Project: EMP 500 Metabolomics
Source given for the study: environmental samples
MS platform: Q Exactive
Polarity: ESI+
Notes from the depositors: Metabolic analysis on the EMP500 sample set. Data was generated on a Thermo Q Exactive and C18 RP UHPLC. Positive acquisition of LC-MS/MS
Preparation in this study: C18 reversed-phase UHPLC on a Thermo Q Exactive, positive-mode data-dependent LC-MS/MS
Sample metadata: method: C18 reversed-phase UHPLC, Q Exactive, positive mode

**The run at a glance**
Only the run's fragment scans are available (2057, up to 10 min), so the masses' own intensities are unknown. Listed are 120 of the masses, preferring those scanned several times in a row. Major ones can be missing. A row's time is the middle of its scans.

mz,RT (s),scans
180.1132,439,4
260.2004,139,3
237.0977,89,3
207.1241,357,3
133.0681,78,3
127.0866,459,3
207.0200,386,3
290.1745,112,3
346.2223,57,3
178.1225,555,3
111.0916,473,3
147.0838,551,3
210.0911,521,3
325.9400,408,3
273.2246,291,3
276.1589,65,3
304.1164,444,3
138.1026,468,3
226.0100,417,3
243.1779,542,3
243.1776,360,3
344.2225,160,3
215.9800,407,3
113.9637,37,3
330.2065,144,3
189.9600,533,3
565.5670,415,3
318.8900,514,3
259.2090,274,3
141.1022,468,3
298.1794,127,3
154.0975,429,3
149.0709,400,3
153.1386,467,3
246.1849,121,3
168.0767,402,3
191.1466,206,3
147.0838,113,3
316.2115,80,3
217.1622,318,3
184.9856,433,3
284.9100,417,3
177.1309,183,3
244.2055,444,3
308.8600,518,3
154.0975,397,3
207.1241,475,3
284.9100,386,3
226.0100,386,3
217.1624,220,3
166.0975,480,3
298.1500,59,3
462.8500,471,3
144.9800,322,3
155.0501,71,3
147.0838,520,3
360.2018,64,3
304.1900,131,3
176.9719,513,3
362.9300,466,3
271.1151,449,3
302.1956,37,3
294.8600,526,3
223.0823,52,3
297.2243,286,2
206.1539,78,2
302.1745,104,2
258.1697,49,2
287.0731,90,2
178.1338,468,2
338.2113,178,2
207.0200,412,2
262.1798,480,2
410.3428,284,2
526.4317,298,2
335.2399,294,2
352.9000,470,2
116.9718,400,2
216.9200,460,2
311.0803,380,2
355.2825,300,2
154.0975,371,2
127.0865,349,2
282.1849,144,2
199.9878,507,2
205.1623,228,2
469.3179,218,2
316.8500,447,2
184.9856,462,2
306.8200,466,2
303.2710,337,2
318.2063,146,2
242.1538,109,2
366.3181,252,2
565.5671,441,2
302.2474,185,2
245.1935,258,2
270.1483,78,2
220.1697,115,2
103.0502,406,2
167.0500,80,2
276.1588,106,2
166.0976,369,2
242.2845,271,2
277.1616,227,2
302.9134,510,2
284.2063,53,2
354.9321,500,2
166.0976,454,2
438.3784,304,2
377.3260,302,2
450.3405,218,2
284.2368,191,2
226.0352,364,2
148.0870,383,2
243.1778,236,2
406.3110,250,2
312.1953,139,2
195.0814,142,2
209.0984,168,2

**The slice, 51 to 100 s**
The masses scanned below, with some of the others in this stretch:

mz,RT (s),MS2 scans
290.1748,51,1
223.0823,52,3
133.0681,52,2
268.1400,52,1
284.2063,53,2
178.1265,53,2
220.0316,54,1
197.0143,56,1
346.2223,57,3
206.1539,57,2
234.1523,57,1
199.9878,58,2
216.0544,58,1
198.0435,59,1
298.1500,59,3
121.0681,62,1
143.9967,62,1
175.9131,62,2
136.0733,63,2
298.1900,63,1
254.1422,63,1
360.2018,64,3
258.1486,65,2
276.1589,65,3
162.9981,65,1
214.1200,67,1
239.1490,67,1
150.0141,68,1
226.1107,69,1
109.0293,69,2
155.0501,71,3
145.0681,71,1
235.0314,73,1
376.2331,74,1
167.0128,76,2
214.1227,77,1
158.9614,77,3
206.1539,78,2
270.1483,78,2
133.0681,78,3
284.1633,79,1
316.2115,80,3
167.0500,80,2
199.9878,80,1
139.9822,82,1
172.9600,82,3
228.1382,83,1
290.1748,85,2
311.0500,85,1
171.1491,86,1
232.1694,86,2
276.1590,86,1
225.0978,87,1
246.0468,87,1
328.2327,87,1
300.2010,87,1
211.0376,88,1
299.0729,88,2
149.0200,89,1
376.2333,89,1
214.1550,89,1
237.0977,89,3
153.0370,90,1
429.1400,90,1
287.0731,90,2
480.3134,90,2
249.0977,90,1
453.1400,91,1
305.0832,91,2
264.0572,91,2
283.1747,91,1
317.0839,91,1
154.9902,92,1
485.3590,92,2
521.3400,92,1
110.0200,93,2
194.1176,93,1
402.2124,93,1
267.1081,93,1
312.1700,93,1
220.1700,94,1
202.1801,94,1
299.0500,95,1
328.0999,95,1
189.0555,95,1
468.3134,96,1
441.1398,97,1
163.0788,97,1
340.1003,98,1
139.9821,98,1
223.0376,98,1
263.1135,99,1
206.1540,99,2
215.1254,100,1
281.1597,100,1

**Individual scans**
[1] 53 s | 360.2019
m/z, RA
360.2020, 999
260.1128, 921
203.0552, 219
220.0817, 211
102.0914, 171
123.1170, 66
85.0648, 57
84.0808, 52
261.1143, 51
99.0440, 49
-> C17H30NO7+; most likely C17H29NO7 as [M+H]+. No structure assigned. This scan alone may not settle the call. (p = 0.81).
Chance of each structure for C17H29NO7 [M+H]+:
11% CC1(C)CC(OC(=O)CC(CC(=O)O)C(=O)O)CC(C)(C)N1CCO (in silico)
89% other
Fragment ions:
84.0808 = C5H10N+
85.0648 = C5H9O+
99.0440 = C5H7O2+
102.0914 = C5H12NO+
123.1170 = C9H15+
203.0552 = C8H11O6+
220.0817 = C8H14NO6+
260.1128 = C11H18NO6+
360.2020 = precursor

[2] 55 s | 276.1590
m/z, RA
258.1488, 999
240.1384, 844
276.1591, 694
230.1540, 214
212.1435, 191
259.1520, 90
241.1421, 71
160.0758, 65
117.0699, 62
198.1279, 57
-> C16H22NO3+; most likely C16H21NO3 as [M+H]+. No structure assigned. (p = 0.77).
Fragment ions:
117.0699 = C9H9+
160.0758 = C10H10NO+
198.1279 = C14H16N+ (C2H6O3 lost)
212.1435 = C15H18N+ (CH2O2 + H2O lost)
230.1540 = C15H20NO+ (CH2O2 lost)
240.1384 = C16H18NO+ (2 H2O lost)
258.1488 = C16H20NO2+ (H2O lost)
276.1591 = precursor

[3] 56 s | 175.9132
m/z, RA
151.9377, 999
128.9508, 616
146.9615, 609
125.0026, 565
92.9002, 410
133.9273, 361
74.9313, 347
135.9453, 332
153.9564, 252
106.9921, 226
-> Reads as inorganic or metal-containing ion. (p = 0.80)

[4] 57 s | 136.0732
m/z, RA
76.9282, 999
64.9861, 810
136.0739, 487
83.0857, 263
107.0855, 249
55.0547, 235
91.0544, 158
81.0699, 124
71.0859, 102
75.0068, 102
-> Composition C6H11NNaO+; not identified further. This ion alone may not settle the call.

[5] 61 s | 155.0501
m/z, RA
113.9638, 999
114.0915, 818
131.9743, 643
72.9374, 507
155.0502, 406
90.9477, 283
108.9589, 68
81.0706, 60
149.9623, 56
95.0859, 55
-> Composition C6H12NaOS+; not identified further. This ion alone may not settle the call. Some main peaks are unassigned, so the spectrum may be mixed.

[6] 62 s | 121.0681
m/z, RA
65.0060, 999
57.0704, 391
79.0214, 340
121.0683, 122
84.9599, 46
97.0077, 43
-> C5H13OS+; most likely C5H12OS as [M+H]+. No structure assigned. (p = 0.96).
Fragment ions:
57.0704 = C4H9+ (CH4OS lost)
65.0060 = CH5OS+ (C4H8 lost)
79.0214 = C2H7OS+ (C3H6 lost)
121.0683 = precursor

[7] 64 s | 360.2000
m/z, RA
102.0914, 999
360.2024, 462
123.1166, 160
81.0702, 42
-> C17H30NO7+; most likely C17H29NO7 as [M+H]+. No structure assigned. (p = 0.91).
Chance of each structure for C17H29NO7 [M+H]+:
13% CC1(C)CC(OC(=O)CC(CC(=O)O)C(=O)O)CC(C)(C)N1CCO (in silico)
87% other
Fragment ions:
81.0702 = C6H9+
102.0914 = C5H12NO+
123.1166 = C9H15+
360.2024 = precursor

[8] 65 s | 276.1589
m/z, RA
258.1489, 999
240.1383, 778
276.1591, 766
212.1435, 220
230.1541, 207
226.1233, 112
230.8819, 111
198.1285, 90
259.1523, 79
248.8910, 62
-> C16H22NO3+; most likely C16H21NO3 as [M+H]+. No structure assigned. (p = 0.77).
Fragment ions:
198.1285 = C14H16N+ (C2H6O3 lost)
212.1435 = C15H18N+ (CH2O2 + H2O lost)
226.1233 = C15H16NO+
230.1541 = C15H20NO+ (CH2O2 lost)
240.1383 = C16H18NO+ (2 H2O lost)
258.1489 = C16H20NO2+ (H2O lost)
276.1591 = precursor

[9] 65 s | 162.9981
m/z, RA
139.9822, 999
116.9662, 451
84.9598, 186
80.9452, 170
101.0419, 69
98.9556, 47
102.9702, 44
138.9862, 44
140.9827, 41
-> Reads as inorganic or metal-containing ion. (p = 0.80)

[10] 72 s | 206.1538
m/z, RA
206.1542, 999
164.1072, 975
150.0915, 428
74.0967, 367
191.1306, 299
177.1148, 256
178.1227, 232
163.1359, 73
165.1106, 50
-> C13H20NO+; most likely C13H19NO as [M+H]+. No structure assigned. (p = 0.92).
Fragment ions:
74.0967 = C4H12N+
150.0915 = C9H12NO+ (C4H8 lost)
164.1072 = C10H14NO+ (C3H6 lost)
178.1227 = C11H16NO+ (C2H4 lost)
191.1306 = C12H17NO+•
206.1542 = precursor

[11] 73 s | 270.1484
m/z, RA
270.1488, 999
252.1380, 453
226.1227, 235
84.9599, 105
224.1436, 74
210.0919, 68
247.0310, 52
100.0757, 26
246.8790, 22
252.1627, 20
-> Composition C17H20NO2+; not identified further. (p = 0.98).
Fragment ions:
100.0757 = C5H10NO+
210.0919 = C14H12NO+ (C3H8O lost)
224.1436 = C16H18N+ (CH2O2 lost)
226.1227 = C15H16NO+ (C2H4O lost)
252.1380 = C17H18NO+ (H2O lost)
270.1488 = precursor

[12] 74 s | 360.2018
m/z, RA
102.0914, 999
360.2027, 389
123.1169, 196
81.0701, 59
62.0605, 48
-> C17H30NO7+; most likely C17H29NO7 as [M+H]+. No structure assigned. (p = 0.92).
Chance of each structure for C17H29NO7 [M+H]+:
13% CC1(C)CC(OC(=O)CC(CC(=O)O)C(=O)O)CC(C)(C)N1CCO (in silico)
87% other
Fragment ions:
62.0605 = C2H8NO+
81.0701 = C6H9+
102.0914 = C5H12NO+
123.1169 = C9H15+
360.2027 = precursor

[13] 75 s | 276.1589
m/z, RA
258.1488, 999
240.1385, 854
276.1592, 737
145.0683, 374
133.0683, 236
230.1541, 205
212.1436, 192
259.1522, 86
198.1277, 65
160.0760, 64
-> C16H22NO3+; most likely C16H21NO3 as [M+H]+. No structure assigned. (p = 0.94).
Fragment ions:
160.0760 = C10H10NO+
198.1277 = C14H16N+ (C2H6O3 lost)
212.1436 = C15H18N+ (CH2O2 + H2O lost)
230.1541 = C15H20NO+ (CH2O2 lost)
240.1385 = C16H18NO+ (2 H2O lost)
258.1488 = C16H20NO2+ (H2O lost)
276.1592 = precursor

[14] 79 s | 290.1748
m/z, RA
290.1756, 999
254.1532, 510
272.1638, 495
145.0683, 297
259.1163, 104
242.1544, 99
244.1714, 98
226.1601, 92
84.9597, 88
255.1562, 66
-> Composition C17H24NO3+; not identified further. (p = 0.95).
Fragment ions:
226.1601 = C16H20N+ (CH2O2 + H2O lost)
242.1544 = C16H20NO+ (CH4O2 lost)
244.1714 = C16H22NO+ (CH2O2 lost)
254.1532 = C17H20NO+ (2 H2O lost)
272.1638 = C17H22NO2+ (H2O lost)
290.1756 = precursor

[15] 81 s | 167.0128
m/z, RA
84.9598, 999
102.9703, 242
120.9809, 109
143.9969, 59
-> Probably not a sample metabolite as such: calcium adduct ion, CaC5H7N2O2+. (p = 0.89)

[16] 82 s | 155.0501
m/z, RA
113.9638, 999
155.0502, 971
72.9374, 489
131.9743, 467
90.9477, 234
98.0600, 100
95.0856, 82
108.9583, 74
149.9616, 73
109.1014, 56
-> Composition C6H12NaOS+; not identified further. This ion alone may not settle the call. Some main peaks are unassigned, so the spectrum may be mixed.

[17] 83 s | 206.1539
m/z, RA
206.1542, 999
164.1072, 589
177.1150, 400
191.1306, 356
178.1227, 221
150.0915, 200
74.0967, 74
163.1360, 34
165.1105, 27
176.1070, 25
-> C13H20NO+; most likely C13H19NO as [M+H]+. No structure assigned. (p = 0.92).
Fragment ions:
74.0967 = C4H12N+
150.0915 = C9H12NO+ (C4H8 lost)
164.1072 = C10H14NO+ (C3H6 lost)
176.1070 = C11H14NO+ (C2H6 lost)
178.1227 = C11H16NO+ (C2H4 lost)
191.1306 = C12H17NO+•
206.1542 = precursor

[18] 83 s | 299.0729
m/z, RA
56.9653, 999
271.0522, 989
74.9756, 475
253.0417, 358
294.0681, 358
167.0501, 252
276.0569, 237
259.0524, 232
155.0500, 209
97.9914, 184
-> Probably not a sample metabolite as such: calcium adduct ion, CaC11H19N2O3S+. (p = 0.57)

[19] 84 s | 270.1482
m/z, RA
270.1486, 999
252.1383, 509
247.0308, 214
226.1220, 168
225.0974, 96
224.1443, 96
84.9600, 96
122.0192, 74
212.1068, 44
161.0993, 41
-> Best ion formula, uncertain: C17H20NO2+. (p = 0.73).
Fragment ions:
212.1068 = C14H14NO+ (C3H6O lost)
224.1443 = C16H18N+ (CH2O2 lost)
226.1220 = C15H16NO+ (C2H4O lost)
252.1383 = C17H18NO+ (H2O lost)
270.1486 = precursor

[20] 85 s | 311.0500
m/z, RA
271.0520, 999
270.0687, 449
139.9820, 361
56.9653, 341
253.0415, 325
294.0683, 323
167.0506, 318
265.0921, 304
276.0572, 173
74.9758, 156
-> No confident match or formula.

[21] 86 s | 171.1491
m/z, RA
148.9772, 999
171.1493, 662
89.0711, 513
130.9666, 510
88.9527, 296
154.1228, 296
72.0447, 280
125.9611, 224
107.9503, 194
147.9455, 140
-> Best ion formula, uncertain: C9H19N2O+. Some main peaks are unassigned, so the spectrum may be mixed.

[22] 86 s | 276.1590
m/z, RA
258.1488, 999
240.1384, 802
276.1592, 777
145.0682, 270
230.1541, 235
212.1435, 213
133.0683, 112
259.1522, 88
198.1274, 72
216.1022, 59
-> C16H22NO3+; most likely C16H21NO3 as [M+H]+. No structure assigned. (p = 0.94).
Fragment ions:
198.1274 = C14H16N+ (C2H6O3 lost)
212.1435 = C15H18N+ (CH2O2 + H2O lost)
216.1022 = C13H14NO2+ (C3H8O lost)
230.1541 = C15H20NO+ (CH2O2 lost)
240.1384 = C16H18NO+ (2 H2O lost)
258.1488 = C16H20NO2+ (H2O lost)
276.1592 = precursor

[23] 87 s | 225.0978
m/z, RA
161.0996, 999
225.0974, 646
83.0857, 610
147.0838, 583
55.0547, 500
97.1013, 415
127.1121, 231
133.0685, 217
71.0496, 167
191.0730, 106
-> Low-mass fragments fit 71.0496 C4H7O+, 55.0547 C4H7+. Formula candidates: C9H21O2S2+, score 0.22.

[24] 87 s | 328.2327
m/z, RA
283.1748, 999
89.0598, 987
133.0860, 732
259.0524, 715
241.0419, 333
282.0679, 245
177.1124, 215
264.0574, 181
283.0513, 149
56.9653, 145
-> C14H34NO7+; most likely C14H30O7 as [M+NH4]+. No structure assigned. (p = 0.83). Class: Organooxygen compounds. This scan alone may not settle the call.
Chance of each structure for C14H30O7 [M+NH4]+:
31% CCOCCOCCOCCOCCOCCOCCO
3% CCC(O)COCCOCCOCCOCCOCCO
66% other
Fragment ions:
89.0598 = C4H9O2+
133.0860 = C6H13O3+
177.1124 = C8H17O4+
283.1748 = C12H27O7+ (C2H7N lost)

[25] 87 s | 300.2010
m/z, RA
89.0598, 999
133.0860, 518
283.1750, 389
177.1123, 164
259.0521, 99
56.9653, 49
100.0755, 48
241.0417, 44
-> Best structure, with high confidence: Hexaethylene glycol, OCCOCCOCCOCCOCCOCCO (C12H26O7, [M+NH4]+). (p = 0.92). Class: Organooxygen compounds.
Chance of each structure for C12H26O7 [M+NH4]+:
92% Hexaethylene glycol, OCCOCCOCCOCCOCCOCCO
8% other
Fragment ions:
89.0598 = C4H9O2+ (*CCOCCO)
133.0860 = C6H13O3+ (*CCOCCOCCO)
283.1750 = C12H27O7+ (NH3 lost)

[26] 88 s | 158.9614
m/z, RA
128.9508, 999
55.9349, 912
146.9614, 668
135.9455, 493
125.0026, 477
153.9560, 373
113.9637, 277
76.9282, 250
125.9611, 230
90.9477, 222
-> Reads as salt cluster ion. (p = 0.80)

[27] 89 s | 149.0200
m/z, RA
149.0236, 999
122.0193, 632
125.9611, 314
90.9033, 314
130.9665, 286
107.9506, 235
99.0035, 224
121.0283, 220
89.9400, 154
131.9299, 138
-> Reads as inorganic or metal-containing ion. (p = 0.80)

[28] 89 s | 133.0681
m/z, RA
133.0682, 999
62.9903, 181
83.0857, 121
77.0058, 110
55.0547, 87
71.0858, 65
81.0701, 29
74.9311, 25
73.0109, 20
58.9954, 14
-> C6H13OS+; most likely C6H12OS as [M+H]+. No structure assigned. (p = 0.87).
Chance of each structure for C6H12OS [M+H]+:
37% 1-sulfinylhexane, CCCCCC=S=O
14% 3-methyl-1-sulfinylpentane, CCC(C)CC=S=O
49% other
Fragment ions:
55.0547 = C4H7+ (C2H6OS lost)
58.9954 = C2H3S+ (C4H10O lost)
62.9903 = CH3OS+ (C5H10 lost)
71.0858 = C5H11+ (CH2OS lost)
73.0109 = C3H5S+ (C3H8O lost)
77.0058 = C2H5OS+ (C4H8 lost)
81.0701 = C6H9+
83.0857 = C6H11+ (H2OS lost)
133.0682 = precursor

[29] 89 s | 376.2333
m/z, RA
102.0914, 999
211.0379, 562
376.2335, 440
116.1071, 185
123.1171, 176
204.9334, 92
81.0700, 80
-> Best ion formula, uncertain: C18H34NO7+. (p = 0.58).
Fragment ions:
81.0700 = C6H9+
102.0914 = C5H12NO+
116.1071 = C6H14NO+
123.1171 = C9H15+
376.2335 = precursor

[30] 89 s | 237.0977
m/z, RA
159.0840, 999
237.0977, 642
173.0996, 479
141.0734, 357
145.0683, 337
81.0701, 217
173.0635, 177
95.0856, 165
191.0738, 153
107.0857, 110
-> Best ion formula, uncertain: C10H21O2S2+. (p = 0.56).
Fragment ions:
81.0701 = C6H9+
95.0856 = C7H11+
107.0857 = C8H11+
141.0734 = C8H13S+
145.0683 = C7H13OS+ (C3H8OS lost)
159.0840 = C8H15OS+ (C2H6OS lost)
173.0635 = C8H13O2S+
173.0996 = C9H17OS+ (CH4OS lost)
237.0977 = precursor

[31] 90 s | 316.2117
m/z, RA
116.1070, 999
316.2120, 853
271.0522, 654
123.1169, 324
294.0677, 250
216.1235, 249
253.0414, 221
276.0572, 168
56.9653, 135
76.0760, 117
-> C16H30NO5+; most likely C16H29NO5 as [M+H]+. No structure assigned. (p = 0.95).
Fragment ions:
76.0760 = C3H10NO+
116.1070 = C6H14NO+
123.1169 = C9H15+
216.1235 = C10H18NO4+
316.2120 = precursor

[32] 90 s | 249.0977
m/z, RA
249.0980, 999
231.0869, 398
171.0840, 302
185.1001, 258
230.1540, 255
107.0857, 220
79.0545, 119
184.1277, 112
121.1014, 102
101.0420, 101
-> Mass differences fit H2O to 231.0869. Formula candidates: C11H21O2S2+, score 0.59. If C11H21O2S2+: peaks explained: 231.0869 C11H19OS2+, 185.1001 C10H17OS+, 171.0840 C9H15OS+, 121.1014 C9H13+, 107.0857 C8H11+, 101.0420 C5H9S+, 79.0545 C6H7+.

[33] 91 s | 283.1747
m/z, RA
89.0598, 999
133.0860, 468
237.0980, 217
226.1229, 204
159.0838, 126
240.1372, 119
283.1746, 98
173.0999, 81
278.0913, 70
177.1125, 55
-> Comes out with scan 25, and together they fit one molecule, C12H26O7, as [M+NH4]+ there and [M+H]+ here. Tentatively Hexaethylene glycol, OCCOCCOCCOCCOCCOCCO (C12H26O7, [M+H]+). (p = 0.62). Class: Organooxygen compounds.
Chance of each structure for C12H26O7 [M+H]+:
62% Hexaethylene glycol, OCCOCCOCCOCCOCCOCCO
38% other
Fragment ions:
89.0598 = C4H9O2+
133.0860 = C6H13O3+
177.1125 = C8H17O4+
283.1746 = precursor

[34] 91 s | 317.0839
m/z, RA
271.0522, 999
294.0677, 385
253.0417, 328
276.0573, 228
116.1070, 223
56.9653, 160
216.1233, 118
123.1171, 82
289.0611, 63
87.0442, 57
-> Low-mass fragments fit 87.0442 C4H7O2+.

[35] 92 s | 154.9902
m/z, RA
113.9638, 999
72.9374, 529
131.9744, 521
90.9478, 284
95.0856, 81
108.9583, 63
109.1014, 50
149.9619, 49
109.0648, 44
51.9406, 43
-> Reads as inorganic or metal-containing ion. (p = 0.80)

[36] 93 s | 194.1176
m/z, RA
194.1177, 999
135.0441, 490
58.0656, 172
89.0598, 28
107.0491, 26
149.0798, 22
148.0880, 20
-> C11H16NO2+; most likely C11H16NO2 as [M]+. No structure assigned. (p = 0.87).
Chance of each structure for C11H16NO2 [M]+:
57% (4-carboxyphenyl)methyl-trimethylazanium, C[N+](C)(C)Cc1ccc(C(=O)O)cc1
6% (3-carboxyphenyl)methyl-trimethylazanium, C[N+](C)(C)Cc1cccc(C(=O)O)c1
37% other
Fragment ions:
58.0656 = C3H8N+
107.0491 = C7H7O+ (C4H9NO lost)
135.0441 = C8H7O2+ (C3H9N lost)
194.1177 = precursor

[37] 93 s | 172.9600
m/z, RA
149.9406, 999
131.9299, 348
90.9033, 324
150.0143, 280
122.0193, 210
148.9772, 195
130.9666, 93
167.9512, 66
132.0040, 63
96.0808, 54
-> Reads as inorganic or metal-containing ion. (p = 0.80)

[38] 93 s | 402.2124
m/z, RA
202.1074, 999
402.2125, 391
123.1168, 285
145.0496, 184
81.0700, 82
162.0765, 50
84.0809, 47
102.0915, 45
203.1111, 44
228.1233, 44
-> C19H32NO8+; most likely C19H31NO8 as [M+H]+. No structure assigned. (p = 0.98). Class: Carboxylic acids and derivatives.
Chance of each structure for C19H31NO8 [M+H]+:
22% CC1(C)CC(OC(=O)CCC(=O)O)CC(C)(C)N1CCOC(=O)CCC(=O)O (in silico)
78% other
Fragment ions:
81.0700 = C6H9+
84.0809 = C5H10N+
102.0915 = C5H12NO+
123.1168 = C9H15+
145.0496 = C6H9O4+
162.0765 = C6H12NO4+
202.1074 = C9H16NO4+
228.1233 = C11H18NO4+
402.2125 = precursor

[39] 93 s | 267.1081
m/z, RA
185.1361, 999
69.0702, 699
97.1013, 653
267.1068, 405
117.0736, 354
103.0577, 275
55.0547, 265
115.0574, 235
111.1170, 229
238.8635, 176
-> Low-mass fragments fit 69.0702 C5H9+, 55.0547 C4H7+. Formula candidates: C11H23O3S2+, score 0.22.

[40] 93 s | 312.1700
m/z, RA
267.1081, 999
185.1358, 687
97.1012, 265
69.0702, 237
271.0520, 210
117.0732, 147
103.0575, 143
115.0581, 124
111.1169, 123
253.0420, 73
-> Best ion formula, uncertain: C18H22N3O2+. Some main peaks are unassigned, so the spectrum may be mixed.

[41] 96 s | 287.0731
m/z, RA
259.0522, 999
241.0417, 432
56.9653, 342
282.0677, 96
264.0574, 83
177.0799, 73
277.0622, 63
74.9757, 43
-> Reads as metal adduct ion. (p = 0.57)

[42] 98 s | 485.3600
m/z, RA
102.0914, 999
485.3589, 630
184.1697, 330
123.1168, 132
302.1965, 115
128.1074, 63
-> [M+H]+ of C26H48N2O6, probably CC1(C)CC(OC(=O)CCC(=O)OC2CC(C)(C)N(CCO)C(C)(C)C2)CC(C)(C)N1CCO. (p = 0.72). Class: Piperidines.
Chance of each structure for C26H48N2O6 [M+H]+:
72% CC1(C)CC(OC(=O)CCC(=O)OC2CC(C)(C)N(CCO)C(C)(C)C2)CC(C)(C)N1CCO
4% CCON1C(C)(C)CC(OC(=O)CCC(=O)OC2CC(C)(C)N(OCC)C(C)(C)C2)CC1(C)C
24% other
Fragment ions:
102.0914 = C5H12NO+
123.1168 = C9H15+
128.1074 = C7H14NO+
184.1697 = C11H22NO+ (*C1CC(C)(C)N(CCO)C(C)(C)C1)
302.1965 = C15H28NO5+ (*OC(=O)CCC(=O)OC1CC(C)(C)N(CCO)C(C)(C)C1)
485.3589 = precursor

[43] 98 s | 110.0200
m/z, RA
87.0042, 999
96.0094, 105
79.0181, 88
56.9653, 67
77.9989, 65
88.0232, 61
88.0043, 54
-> Reads as inorganic or metal-containing ion. This scan alone may not settle the call. (p = 0.89)

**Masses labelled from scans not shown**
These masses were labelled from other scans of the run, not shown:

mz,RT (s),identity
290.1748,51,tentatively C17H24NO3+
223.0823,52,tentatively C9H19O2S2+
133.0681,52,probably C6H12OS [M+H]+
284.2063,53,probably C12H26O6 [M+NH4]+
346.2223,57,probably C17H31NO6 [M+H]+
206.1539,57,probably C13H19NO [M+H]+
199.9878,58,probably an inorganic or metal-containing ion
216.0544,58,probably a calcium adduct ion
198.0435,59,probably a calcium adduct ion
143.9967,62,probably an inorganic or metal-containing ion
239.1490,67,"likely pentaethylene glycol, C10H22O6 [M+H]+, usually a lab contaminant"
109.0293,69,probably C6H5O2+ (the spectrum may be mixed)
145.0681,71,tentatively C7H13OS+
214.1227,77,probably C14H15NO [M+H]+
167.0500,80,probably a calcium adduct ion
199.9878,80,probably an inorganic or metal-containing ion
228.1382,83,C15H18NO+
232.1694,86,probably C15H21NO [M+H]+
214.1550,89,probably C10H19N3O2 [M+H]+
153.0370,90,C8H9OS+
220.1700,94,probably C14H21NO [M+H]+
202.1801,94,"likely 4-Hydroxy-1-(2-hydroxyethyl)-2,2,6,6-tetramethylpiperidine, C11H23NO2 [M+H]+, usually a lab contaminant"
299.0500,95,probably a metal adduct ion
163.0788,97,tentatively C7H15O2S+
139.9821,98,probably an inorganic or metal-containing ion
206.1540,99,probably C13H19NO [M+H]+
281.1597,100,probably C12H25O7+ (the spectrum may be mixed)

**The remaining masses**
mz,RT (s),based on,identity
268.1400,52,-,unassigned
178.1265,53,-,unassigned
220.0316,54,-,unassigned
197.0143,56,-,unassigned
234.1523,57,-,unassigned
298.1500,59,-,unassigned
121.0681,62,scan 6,probably C5H12OS [M+H]+
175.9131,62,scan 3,probably an inorganic or metal-containing ion
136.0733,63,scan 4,probably C6H11NNaO+
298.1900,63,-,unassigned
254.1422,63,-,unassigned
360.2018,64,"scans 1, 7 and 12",probably C17H29NO7 [M+H]+
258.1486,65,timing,probably [M+H-H2O]+ of the molecule that gives 276.1589 (C16H21NO3)
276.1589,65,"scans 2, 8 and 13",probably C16H21NO3 [M+H]+
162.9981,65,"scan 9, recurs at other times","probably an inorganic or metal-containing ion (perhaps background, or a peak's tail)"
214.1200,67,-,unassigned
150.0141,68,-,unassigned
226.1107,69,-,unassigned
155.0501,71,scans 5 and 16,probably C6H12NaOS+ (the spectrum may be mixed)
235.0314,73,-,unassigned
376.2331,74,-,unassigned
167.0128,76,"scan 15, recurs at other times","probably a calcium adduct ion (perhaps background, or a peak's tail)"
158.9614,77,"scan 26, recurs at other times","probably a salt cluster ion (perhaps background, or a peak's tail)"
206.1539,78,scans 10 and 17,probably C13H19NO [M+H]+
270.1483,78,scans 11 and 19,C17H20NO2+
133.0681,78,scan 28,probably C6H12OS [M+H]+
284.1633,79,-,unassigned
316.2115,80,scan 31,probably C16H29NO5 [M+H]+
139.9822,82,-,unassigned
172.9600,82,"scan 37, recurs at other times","probably an inorganic or metal-containing ion (perhaps background, or a peak's tail)"
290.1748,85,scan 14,C17H24NO3+
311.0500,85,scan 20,unassigned
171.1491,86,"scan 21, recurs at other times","tentatively C9H19N2O+ (the spectrum may be mixed) (perhaps background, or a peak's tail)"
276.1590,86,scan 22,probably C16H21NO3 [M+H]+
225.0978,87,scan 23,unassigned
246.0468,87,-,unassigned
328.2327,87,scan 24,"probably C14H30O7 [M+NH4]+, in a PEG-type series, so probably a contaminant"
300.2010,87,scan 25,"Hexaethylene glycol, C12H26O7 [M+NH4]+, usually a lab contaminant"
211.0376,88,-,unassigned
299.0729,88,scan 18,probably a calcium adduct ion
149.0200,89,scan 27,probably an inorganic or metal-containing ion
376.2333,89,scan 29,tentatively C18H34NO7+
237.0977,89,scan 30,tentatively C10H21O2S2+
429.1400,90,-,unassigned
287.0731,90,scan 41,probably a metal adduct ion
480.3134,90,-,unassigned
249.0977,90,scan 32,unassigned
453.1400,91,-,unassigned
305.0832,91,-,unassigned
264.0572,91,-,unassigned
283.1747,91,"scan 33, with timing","probably [M+H]+ of the molecule that gives 300.2010 (Hexaethylene glycol), usually a lab contaminant"
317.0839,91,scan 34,unassigned
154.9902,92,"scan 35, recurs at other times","probably an inorganic or metal-containing ion (perhaps background, or a peak's tail)"
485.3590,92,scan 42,"likely CC1(C)CC(OC(=O)CCC(=O)OC2CC(C)(C)N(CCO)C(C)(C)C2)CC(C)(C)N1CCO, C26H48N2O6 [M+H]+, usually a lab contaminant"
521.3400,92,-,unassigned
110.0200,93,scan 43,probably an inorganic or metal-containing ion
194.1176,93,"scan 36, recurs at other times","probably C11H16NO2 [M]+ (perhaps background, or a peak's tail)"
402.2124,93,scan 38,probably C19H31NO8 [M+H]+
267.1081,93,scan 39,unassigned
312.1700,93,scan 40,tentatively C18H22N3O2+ (the spectrum may be mixed)
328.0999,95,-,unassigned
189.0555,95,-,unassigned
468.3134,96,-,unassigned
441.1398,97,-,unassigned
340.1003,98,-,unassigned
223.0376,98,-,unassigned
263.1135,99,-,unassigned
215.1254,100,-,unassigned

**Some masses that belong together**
- At 65 s, 2 masses probably come from one molecule, C16H21NO3: 276.1589 [M+H]+ and 258.1486 [M+H-H2O]+.
- At 87 s, 2 masses probably come from one molecule, Hexaethylene glycol (C12H26O7), usually a lab contaminant: 300.2010 [M+NH4]+ and 283.1747 [M+H]+.